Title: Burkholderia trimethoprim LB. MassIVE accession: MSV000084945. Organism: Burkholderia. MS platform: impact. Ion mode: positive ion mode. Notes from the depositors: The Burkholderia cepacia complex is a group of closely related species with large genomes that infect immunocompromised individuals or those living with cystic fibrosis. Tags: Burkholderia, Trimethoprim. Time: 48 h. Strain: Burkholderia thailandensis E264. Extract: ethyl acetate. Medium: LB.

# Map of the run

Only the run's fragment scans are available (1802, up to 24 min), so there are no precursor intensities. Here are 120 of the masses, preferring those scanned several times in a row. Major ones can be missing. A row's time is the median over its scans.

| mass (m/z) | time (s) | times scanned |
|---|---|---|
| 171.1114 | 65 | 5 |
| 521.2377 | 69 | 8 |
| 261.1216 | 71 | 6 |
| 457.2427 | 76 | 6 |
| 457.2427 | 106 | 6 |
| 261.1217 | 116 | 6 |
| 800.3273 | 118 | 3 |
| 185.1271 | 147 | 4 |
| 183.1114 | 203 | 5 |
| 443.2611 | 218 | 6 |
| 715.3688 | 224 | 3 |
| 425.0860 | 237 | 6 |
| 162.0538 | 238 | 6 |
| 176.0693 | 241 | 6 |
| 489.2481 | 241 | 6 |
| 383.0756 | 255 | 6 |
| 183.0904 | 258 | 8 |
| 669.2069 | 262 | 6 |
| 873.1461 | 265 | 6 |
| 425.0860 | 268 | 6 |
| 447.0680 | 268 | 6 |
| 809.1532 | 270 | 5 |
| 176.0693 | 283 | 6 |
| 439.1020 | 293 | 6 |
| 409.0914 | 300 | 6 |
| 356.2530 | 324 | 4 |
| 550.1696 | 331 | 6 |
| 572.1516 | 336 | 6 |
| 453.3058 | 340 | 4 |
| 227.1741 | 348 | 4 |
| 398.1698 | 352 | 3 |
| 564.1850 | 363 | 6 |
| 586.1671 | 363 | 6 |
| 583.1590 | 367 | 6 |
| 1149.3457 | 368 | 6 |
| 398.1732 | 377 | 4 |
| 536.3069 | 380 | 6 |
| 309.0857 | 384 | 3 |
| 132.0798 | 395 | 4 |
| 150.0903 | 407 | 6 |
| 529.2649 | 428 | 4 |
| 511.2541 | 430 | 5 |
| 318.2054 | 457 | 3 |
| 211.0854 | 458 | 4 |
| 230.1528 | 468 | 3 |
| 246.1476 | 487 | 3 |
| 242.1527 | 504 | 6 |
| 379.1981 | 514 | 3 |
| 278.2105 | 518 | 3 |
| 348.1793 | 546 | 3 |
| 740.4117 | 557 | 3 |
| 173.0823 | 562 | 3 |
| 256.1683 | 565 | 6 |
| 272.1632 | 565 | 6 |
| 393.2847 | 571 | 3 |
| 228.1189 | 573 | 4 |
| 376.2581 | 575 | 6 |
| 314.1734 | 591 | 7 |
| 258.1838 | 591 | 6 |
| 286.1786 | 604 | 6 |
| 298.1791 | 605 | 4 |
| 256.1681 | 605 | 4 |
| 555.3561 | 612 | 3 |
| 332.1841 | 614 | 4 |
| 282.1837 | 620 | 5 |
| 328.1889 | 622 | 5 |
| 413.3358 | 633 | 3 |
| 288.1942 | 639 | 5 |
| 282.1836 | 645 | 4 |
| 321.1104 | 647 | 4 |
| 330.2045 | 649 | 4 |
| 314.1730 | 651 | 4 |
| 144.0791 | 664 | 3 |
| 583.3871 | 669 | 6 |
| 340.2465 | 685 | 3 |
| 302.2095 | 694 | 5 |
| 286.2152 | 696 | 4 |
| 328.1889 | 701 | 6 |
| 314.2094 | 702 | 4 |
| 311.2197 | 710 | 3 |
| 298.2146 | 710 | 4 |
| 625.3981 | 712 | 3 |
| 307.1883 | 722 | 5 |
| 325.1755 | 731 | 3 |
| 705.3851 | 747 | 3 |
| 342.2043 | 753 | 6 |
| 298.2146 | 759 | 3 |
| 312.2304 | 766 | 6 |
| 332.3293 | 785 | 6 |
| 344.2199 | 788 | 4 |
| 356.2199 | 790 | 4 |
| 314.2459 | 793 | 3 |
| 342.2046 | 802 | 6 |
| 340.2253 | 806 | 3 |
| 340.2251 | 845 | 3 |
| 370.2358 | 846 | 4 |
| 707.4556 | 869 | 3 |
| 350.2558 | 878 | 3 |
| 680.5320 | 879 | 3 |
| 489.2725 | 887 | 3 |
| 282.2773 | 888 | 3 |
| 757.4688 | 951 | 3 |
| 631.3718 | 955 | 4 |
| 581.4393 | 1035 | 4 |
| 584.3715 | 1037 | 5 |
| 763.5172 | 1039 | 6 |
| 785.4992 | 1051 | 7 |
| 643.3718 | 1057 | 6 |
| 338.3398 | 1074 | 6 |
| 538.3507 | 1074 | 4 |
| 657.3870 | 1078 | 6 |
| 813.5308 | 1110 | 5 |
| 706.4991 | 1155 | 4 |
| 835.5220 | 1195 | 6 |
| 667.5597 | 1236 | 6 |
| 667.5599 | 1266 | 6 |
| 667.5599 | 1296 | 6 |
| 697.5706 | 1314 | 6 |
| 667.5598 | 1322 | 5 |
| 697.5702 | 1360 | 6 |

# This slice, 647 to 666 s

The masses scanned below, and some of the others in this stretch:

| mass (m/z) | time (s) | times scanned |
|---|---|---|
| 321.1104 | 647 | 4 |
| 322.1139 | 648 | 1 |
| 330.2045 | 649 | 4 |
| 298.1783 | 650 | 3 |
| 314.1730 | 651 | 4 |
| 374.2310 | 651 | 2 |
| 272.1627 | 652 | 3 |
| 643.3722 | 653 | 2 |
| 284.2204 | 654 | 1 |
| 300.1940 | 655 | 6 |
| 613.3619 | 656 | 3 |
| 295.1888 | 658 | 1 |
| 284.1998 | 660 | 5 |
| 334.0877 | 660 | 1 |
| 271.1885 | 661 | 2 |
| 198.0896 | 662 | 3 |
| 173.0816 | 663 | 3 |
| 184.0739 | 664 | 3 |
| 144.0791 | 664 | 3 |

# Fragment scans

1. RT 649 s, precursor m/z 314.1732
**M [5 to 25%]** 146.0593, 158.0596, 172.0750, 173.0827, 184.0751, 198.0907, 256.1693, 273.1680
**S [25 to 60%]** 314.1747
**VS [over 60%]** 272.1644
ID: Composition C19H24NO3+; not identified further.

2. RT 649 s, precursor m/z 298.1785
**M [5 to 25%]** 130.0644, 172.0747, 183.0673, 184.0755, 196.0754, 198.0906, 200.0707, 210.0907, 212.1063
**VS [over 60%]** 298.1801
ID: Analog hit: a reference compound | CCCCCCC=CCc1c(C)c(O)c2ccccc2[n+]1[O-] | [M+H]+ | delta -2.0157 | -H2. That gives C19H23NO2 ([M+H]+). The link is tentative.
Fragment ions:
  130.0644 = C9H8N+
  172.0747 = C11H10NO+
  183.0673 = C12H9NO+•
  184.0755 = C12H10NO+
  196.0754 = C13H10NO+
  198.0906 = C13H12NO+
  210.0907 = C14H12NO+ loss of C5H12O
  212.1063 = C14H14NO+ loss of C5H10O
  298.1801 = C19H24NO2+ (precursor)

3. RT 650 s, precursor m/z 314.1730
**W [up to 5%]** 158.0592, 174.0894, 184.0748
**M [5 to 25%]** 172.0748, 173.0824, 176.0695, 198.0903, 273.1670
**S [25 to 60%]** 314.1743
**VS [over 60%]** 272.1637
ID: Composition C19H24NO3+; not identified further. Confidence 1.00. Class: Quinolines and derivatives.
Fragment ions:
  158.0592 = C10H8NO+
  172.0748 = C11H10NO+
  173.0824 = C11H11NO+•
  174.0894 = C11H12NO+
  176.0695 = C10H10NO2+
  184.0748 = C12H10NO+
  198.0903 = C13H12NO+
  272.1637 = C17H22NO2+ loss of C2H2O
  314.1743 = C19H24NO3+ (precursor)

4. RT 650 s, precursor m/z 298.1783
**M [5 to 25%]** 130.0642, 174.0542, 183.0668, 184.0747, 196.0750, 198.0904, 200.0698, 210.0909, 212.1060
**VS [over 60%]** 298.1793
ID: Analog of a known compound (CCCCCCC=CCc1c(C)c(O)c2ccccc2[n+]1[O-]); mass difference -2.0157, -H2. Formula C19H23NO2, [M+H]+. Treat the relationship as a lead only.
Fragment ions:
  130.0642 = C9H8N+
  174.0542 = C10H8NO2+
  183.0668 = C12H9NO+•
  184.0747 = C12H10NO+
  196.0750 = C13H10NO+
  198.0904 = C13H12NO+
  200.0698 = C12H10NO2+ loss of C7H14
  210.0909 = C14H12NO+ loss of C5H12O
  212.1060 = C14H14NO+ loss of C5H10O
  298.1793 = C19H24NO2+ (precursor)

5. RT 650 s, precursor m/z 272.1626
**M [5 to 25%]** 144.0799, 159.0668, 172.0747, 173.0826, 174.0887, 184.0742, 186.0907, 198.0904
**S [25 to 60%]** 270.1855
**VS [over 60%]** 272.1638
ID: Likely HMHQ-N-oxide:db, CCCCC=CCc1c(C)c(O)c2ccccc2[n+]1[O-] (C17H21NO2, [M+H]+). Confidence 0.71.
Structure candidates for C17H21NO2 [M+H]+, most likely first:
  HMHQ-N-oxide:db, CCCCC=CCc1c(C)c(O)c2ccccc2[n+]1[O-], p=71%
  not listed, p=29%
Fragment ions:
  144.0799 = C10H10N+
  159.0668 = C10H9NO+•
  172.0747 = C11H10NO+
  173.0826 = C11H11NO+•
  186.0907 = C12H12NO+ loss of C5H10O
  198.0904 = C13H12NO+ loss of C4H10O
  272.1638 = C17H22NO2+ (precursor)

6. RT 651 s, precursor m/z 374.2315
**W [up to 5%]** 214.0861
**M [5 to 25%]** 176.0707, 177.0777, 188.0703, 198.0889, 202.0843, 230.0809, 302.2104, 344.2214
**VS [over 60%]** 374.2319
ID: Composition C22H32NO4+; not identified further. Confidence 0.97.
Fragment ions:
  177.0777 = C10H11NO2+•
  188.0703 = C11H10NO2+
  202.0843 = C12H12NO2+
  230.0809 = C13H12NO3+
  302.2104 = C19H28NO2+ loss of C3H4O2
  344.2214 = C21H30NO3+ loss of CH2O
  374.2319 = C22H32NO4+ (precursor)

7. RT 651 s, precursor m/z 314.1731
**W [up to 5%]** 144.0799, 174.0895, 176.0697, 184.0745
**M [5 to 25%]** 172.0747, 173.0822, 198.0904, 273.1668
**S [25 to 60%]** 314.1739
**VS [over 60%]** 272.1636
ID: Composition C19H24NO3+; not identified further. Confidence 1.00. Class: Quinolines and derivatives.
Fragment ions:
  172.0747 = C11H10NO+
  173.0822 = C11H11NO+•
  174.0895 = C11H12NO+
  176.0697 = C10H10NO2+
  198.0904 = C13H12NO+
  272.1636 = C17H22NO2+ loss of C2H2O
  314.1739 = C19H24NO3+ (precursor)

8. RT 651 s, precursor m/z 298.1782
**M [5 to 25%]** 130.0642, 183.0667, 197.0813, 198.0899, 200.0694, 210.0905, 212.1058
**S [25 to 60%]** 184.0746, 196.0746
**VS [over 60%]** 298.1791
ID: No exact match. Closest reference: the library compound, CCCCCCC=CCc1c(C)c(O)c2ccccc2[n+]1[O-] ([M+H]+ 300.1958), shifted by -2.0157 (-H2). Ion C19H24NO2+, neutral C19H23NO2. Treat the relationship as a lead only.
Fragment ions:
  130.0642 = C9H8N+
  183.0667 = C12H9NO+•
  196.0746 = C13H10NO+
  198.0899 = C13H12NO+
  200.0694 = C12H10NO2+ loss of C7H14
  210.0905 = C14H12NO+ loss of C5H12O
  212.1058 = C14H14NO+ loss of C5H10O
  298.1791 = C19H24NO2+ (precursor)

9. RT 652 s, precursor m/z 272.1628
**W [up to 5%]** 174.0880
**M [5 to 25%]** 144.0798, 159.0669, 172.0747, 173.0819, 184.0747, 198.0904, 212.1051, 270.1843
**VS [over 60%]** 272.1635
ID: Best formula C17H21NO2 as [M+H]+; not identified further.
Fragment ions:
  144.0798 = C10H10N+
  159.0669 = C10H9NO+•
  172.0747 = C11H10NO+
  173.0819 = C11H11NO+•
  184.0747 = C12H10NO+ loss of C5H12O
  198.0904 = C13H12NO+ loss of C4H10O
  212.1051 = C14H14NO+ loss of C3H8O
  272.1635 = C17H22NO2+ (precursor)

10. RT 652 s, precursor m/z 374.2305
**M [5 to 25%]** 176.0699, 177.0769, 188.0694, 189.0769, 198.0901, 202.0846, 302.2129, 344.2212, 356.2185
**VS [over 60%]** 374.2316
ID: Composition C22H32NO4+; not identified further. Confidence 0.97.
Fragment ions:
  176.0699 = C10H10NO2+
  177.0769 = C10H11NO2+•
  188.0694 = C11H10NO2+
  189.0769 = C11H11NO2+•
  198.0901 = C13H12NO+
  202.0846 = C12H12NO2+
  344.2212 = C21H30NO3+ loss of CH2O
  356.2185 = C22H30NO3+ loss of H2O
  374.2316 = C22H32NO4+ (precursor)

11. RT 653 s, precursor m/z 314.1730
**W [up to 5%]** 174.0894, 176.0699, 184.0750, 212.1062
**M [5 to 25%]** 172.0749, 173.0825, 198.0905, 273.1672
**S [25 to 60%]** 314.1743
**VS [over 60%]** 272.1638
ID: Composition C19H24NO3+; not identified further. Confidence 1.00.
Fragment ions:
  172.0749 = C11H10NO+
  173.0825 = C11H11NO+•
  174.0894 = C11H12NO+
  176.0699 = C10H10NO2+
  184.0750 = C12H10NO+
  198.0905 = C13H12NO+
  272.1638 = C17H22NO2+ loss of C2H2O
  314.1743 = C19H24NO3+ (precursor)

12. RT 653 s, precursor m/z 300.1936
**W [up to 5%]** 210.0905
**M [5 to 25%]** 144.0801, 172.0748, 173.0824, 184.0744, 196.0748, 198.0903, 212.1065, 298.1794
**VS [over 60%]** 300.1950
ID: Best formula C19H25NO2 as [M+H]+; not identified further.
Fragment ions:
  144.0801 = C10H10N+
  172.0748 = C11H10NO+
  173.0824 = C11H11NO+•
  198.0903 = C13H12NO+
  212.1065 = C14H14NO+ loss of C5H12O
  300.1950 = C19H26NO2+ (precursor)

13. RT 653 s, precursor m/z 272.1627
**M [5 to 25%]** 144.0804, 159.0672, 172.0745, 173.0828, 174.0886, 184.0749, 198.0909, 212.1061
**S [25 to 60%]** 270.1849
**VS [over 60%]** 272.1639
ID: Likely HMHQ-N-oxide:db, CCCCC=CCc1c(C)c(O)c2ccccc2[n+]1[O-] (C17H21NO2, [M+H]+). Confidence 0.72.
Structure candidates for C17H21NO2 [M+H]+, most likely first:
  HMHQ-N-oxide:db, CCCCC=CCc1c(C)c(O)c2ccccc2[n+]1[O-], p=72%
  not listed, p=28%
Fragment ions:
  144.0804 = C10H10N+
  159.0672 = C10H9NO+•
  172.0745 = C11H10NO+
  173.0828 = C11H11NO+•
  184.0749 = C12H10NO+ loss of C5H12O
  198.0909 = C13H12NO+ loss of C4H10O
  212.1061 = C14H14NO+ loss of C3H8O
  272.1639 = C17H22NO2+ (precursor)

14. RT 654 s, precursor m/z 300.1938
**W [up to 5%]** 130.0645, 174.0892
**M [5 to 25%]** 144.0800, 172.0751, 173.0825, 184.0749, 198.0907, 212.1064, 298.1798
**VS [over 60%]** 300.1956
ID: Level 2: C19H25NO2 | [M+H]+ | CCCCCCC=CCc1c(C)c(O)c2ccccc2[n+]1[O-].
Fragment ions:
  130.0645 = C9H8N+
  144.0800 = C10H10N+
  172.0751 = C11H10NO+
  173.0825 = C11H11NO+•
  184.0749 = C12H10NO+
  198.0907 = C13H12NO+
  212.1064 = C14H14NO+ loss of C5H12O
  300.1956 = C19H26NO2+ (precursor)

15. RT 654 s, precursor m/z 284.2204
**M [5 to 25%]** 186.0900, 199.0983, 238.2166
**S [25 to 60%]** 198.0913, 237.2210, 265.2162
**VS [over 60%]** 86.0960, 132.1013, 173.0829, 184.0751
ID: Small ions: 132.1013 C6H14NO2+, 86.0960 C5H12N+.

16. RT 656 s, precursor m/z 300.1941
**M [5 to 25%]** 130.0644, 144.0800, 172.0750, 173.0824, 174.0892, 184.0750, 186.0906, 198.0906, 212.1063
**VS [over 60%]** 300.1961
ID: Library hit: CCCCCCC=CCc1c(C)c(O)c2ccccc2[n+]1[O-]; C19H25NO2; [M+H]+.
Fragment ions:
  130.0644 = C9H8N+
  144.0800 = C10H10N+
  172.0750 = C11H10NO+
  173.0824 = C11H11NO+•
  184.0750 = C12H10NO+
  186.0906 = C12H12NO+
  198.0906 = C13H12NO+
  212.1063 = C14H14NO+ loss of C5H12O
  300.1961 = C19H26NO2+ (precursor)

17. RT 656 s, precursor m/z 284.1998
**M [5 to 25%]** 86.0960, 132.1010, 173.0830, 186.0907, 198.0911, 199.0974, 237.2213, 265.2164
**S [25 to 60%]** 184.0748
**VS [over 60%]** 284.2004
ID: Candidate ion formulas, none certain: C19H26NO+ 0.73. The first would be C19H25NO as [M+H]+. Under C19H26NO+: assigned product ions: 198.0911 C13H12NO+, 186.0907 C12H12NO+, 184.0748 C12H10NO+, 86.0960 C5H12N+.

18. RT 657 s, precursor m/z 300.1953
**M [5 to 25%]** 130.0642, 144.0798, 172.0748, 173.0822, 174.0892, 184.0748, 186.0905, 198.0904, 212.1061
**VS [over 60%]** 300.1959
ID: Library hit: CCCCCCC=CCc1c(C)c(O)c2ccccc2[n+]1[O-]; C19H25NO2; [M+H]+.
Fragment ions:
  130.0642 = C9H8N+
  144.0798 = C10H10N+
  172.0748 = C11H10NO+
  173.0822 = C11H11NO+•
  184.0748 = C12H10NO+
  186.0905 = C12H12NO+
  198.0904 = C13H12NO+
  212.1061 = C14H14NO+ loss of C5H12O
  300.1959 = C19H26NO2+ (precursor)

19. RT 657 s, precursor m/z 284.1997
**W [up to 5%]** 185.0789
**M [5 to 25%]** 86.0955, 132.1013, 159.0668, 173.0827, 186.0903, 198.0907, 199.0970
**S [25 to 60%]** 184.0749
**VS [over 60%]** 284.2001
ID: Candidate ion formulas, none certain: C19H26NO+ 0.87. The first would be C19H25NO as [M+H]+. Under C19H26NO+: peaks explained: 198.0907 C13H12NO+, 186.0903 C12H12NO+, 184.0749 C12H10NO+, 86.0955 C5H12N+.

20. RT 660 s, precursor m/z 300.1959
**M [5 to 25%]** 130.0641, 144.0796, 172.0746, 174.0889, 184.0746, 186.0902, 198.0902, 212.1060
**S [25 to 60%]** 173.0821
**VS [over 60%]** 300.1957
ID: Small ions: 144.0796 C10H10N+, 130.0641 C9H8N+.

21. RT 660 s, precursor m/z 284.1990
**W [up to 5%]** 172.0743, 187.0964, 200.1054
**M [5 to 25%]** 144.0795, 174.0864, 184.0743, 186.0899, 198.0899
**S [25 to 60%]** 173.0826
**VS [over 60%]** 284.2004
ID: Composition C19H26NO+; not identified further. Confidence 1.00. Class: Quinolines and derivatives.
Fragment ions:
  144.0795 = C10H10N+
  172.0743 = C11H10NO+
  173.0826 = C11H11NO+•
  186.0899 = C12H12NO+ loss of C7H14
  198.0899 = C13H12NO+ loss of C6H14
  200.1054 = C13H14NO+ loss of C6H12
  284.2004 = C19H26NO+ (precursor)

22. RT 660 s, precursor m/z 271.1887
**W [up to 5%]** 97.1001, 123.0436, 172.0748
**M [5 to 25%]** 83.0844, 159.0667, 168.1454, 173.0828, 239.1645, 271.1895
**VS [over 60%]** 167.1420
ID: Ion formula probably C15H27O4+. Confidence 0.73.
Fragment ions:
  83.0844 = C6H11+
  97.1001 = C7H13+
  167.1420 = C11H19O+
  271.1895 = C15H27O4+ (precursor)

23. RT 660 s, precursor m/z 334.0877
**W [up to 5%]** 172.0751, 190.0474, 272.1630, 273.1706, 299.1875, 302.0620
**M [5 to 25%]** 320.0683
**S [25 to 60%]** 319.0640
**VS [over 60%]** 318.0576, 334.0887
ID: Ion C20H16NO2S+, likely [M+H]+ of C20H15NO2S; structure open. Confidence 0.96.
Fragment ions:
  172.0751 = C11H10NO+
  302.0620 = C19H12NOS+ loss of CH4O
  318.0576 = C19H12NO2S+ loss of CH4
  319.0640 = C19H13NO2S+•
  334.0887 = C20H16NO2S+ (precursor)

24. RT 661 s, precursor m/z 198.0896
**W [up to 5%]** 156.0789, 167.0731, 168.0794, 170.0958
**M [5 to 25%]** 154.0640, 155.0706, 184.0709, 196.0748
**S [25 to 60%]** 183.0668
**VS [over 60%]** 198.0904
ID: Ion C13H12NO+, likely [M+H]+ of C13H11NO; structure open. Confidence 0.87.
Fragment ions:
  154.0640 = C11H8N+ loss of C2H4O
  156.0789 = C11H10N+ loss of C2H2O
  168.0794 = C12H10N+ loss of CH2O
  170.0958 = C12H12N+ loss of CO
  183.0668 = C12H9NO+•
  198.0904 = C13H12NO+ (precursor)

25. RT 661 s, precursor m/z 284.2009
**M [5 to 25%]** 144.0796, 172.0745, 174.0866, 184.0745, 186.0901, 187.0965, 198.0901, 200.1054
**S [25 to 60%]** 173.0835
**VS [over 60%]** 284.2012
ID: Small ions: 144.0796 C10H10N+.

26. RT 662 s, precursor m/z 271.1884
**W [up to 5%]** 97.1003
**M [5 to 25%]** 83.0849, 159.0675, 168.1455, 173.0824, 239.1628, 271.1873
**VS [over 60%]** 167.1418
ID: Ion formula probably C15H27O4+. Confidence 0.73.
Fragment ions:
  83.0849 = C6H11+
  97.1003 = C7H13+
  167.1418 = C11H19O+
  239.1628 = C14H23O3+ loss of CH4O
  271.1873 = C15H27O4+ (precursor)

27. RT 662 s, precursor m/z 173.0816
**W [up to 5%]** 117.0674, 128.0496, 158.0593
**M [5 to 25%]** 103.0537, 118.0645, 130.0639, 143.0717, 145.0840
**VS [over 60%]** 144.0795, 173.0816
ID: Mass differences fit CH2O to 143.0717. Small ions: 144.0795 C10H10N+, 130.0639 C9H8N+, 118.0645 C8H8N+, 103.0537 C8H7+.

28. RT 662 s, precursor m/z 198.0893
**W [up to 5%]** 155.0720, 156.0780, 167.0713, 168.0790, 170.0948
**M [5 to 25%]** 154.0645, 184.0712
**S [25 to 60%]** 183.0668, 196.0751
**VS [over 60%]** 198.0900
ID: Ion C13H12NO+, likely [M+H]+ of C13H11NO; structure open. Confidence 0.87.
Fragment ions:
  154.0645 = C11H8N+ loss of C2H4O
  155.0720 = C11H9N+•
  168.0790 = C12H10N+ loss of CH2O
  170.0948 = C12H12N+ loss of CO
  183.0668 = C12H9NO+•
  198.0900 = C13H12NO+ (precursor)

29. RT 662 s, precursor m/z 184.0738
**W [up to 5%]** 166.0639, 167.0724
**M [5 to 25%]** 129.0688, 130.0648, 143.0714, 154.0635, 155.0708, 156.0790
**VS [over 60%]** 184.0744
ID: [M+H]+ of C12H9NO; a weak lead is Phenoxazine, c1ccc2c(c1)Nc1ccccc1O2 or something close to it. Confidence 0.51.
Structure candidates for C12H9NO [M+H]+, most likely first:
  Phenoxazine, c1ccc2c(c1)Nc1ccccc1O2, p=22%
  not listed, p=78%
Fragment ions:
  129.0688 = C10H9+ loss of C2HNO
  130.0648 = C9H8N+ loss of C3H2O
  143.0714 = C10H9N+•
  154.0635 = C11H8N+ loss of CH2O
  156.0790 = C11H10N+ loss of CO
  166.0639 = C12H8N+ loss of H2O
  167.0724 = C12H9N+•
  184.0744 = C12H10NO+ (precursor)

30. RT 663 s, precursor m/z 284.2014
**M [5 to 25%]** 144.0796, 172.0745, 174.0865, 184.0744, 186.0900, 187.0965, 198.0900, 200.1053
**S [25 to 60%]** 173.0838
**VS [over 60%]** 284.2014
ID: Small ions: 144.0796 C10H10N+.

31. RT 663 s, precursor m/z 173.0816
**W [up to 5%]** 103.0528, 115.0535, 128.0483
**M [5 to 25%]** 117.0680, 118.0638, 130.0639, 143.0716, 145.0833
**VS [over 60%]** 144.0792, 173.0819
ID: Small ions: 130.0639 C9H8N+, 118.0638 C8H8N+.

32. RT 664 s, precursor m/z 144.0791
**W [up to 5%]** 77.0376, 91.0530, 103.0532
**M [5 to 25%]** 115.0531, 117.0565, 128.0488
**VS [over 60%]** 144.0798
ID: Composition C10H10N+; not identified further. Confidence 1.00. Class: Indoles and derivatives.
Fragment ions:
  77.0376 = C6H5+ loss of C4H5N
  91.0530 = C7H7+ loss of C3H3N
  103.0532 = C8H7+ loss of C2H3N
  115.0531 = C9H7+ loss of CH3N
  117.0565 = C8H7N+•
  128.0488 = C9H6N+ loss of CH4
  144.0798 = C10H10N+ (precursor)

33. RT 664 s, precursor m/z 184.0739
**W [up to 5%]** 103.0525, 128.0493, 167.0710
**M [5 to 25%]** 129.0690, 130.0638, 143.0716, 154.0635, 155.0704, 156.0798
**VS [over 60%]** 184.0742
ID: [M+H]+ of C12H9NO; a weak lead is Phenoxazine, c1ccc2c(c1)Nc1ccccc1O2 or something close to it. Confidence 0.51.
Structure candidates for C12H9NO [M+H]+, most likely first:
  Phenoxazine, c1ccc2c(c1)Nc1ccccc1O2, p=22%
  not listed, p=78%
Fragment ions:
  128.0493 = C9H6N+ loss of C3H4O
  129.0690 = C10H9+ loss of C2HNO
  130.0638 = C9H8N+ loss of C3H2O
  143.0716 = C10H9N+•
  154.0635 = C11H8N+ loss of CH2O
  156.0798 = C11H10N+ loss of CO
  167.0710 = C12H9N+•
  184.0742 = C12H10NO+ (precursor)

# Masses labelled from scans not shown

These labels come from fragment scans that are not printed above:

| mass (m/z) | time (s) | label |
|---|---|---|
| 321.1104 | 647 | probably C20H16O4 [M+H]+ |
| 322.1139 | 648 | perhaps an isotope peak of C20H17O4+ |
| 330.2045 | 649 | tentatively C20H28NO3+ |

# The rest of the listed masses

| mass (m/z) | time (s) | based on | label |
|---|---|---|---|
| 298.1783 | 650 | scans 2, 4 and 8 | probably C19H23NO2 [M+H]+ |
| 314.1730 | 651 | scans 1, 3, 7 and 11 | probably C19H24NO3+ |
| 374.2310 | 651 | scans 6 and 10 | C22H32NO4+ |
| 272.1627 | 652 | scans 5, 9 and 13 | likely HMHQ-N-oxide:db, C17H21NO2 [M+H]+ |
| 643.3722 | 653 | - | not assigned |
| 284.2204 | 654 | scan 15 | not assigned |
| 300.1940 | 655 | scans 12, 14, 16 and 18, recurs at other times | putatively CCCCCCC=CCc1c(C)c(O)c2ccccc2[n+]1[O-], C19H25NO2 [M+H]+ (perhaps background, or a peak's tail) |
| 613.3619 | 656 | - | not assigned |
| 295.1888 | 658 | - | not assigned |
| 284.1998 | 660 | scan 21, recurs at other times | C19H26NO+ (perhaps background, or a peak's tail) |
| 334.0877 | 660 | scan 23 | probably C20H15NO2S [M+H]+ |
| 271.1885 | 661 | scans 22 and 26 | tentatively C15H27O4+ |
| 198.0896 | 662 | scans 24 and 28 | probably C13H11NO [M+H]+ |
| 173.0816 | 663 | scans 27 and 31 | not assigned |
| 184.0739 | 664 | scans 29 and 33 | tentatively Phenoxazine or an isomer, C12H9NO [M+H]+ |
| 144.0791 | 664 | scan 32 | C10H10N+ |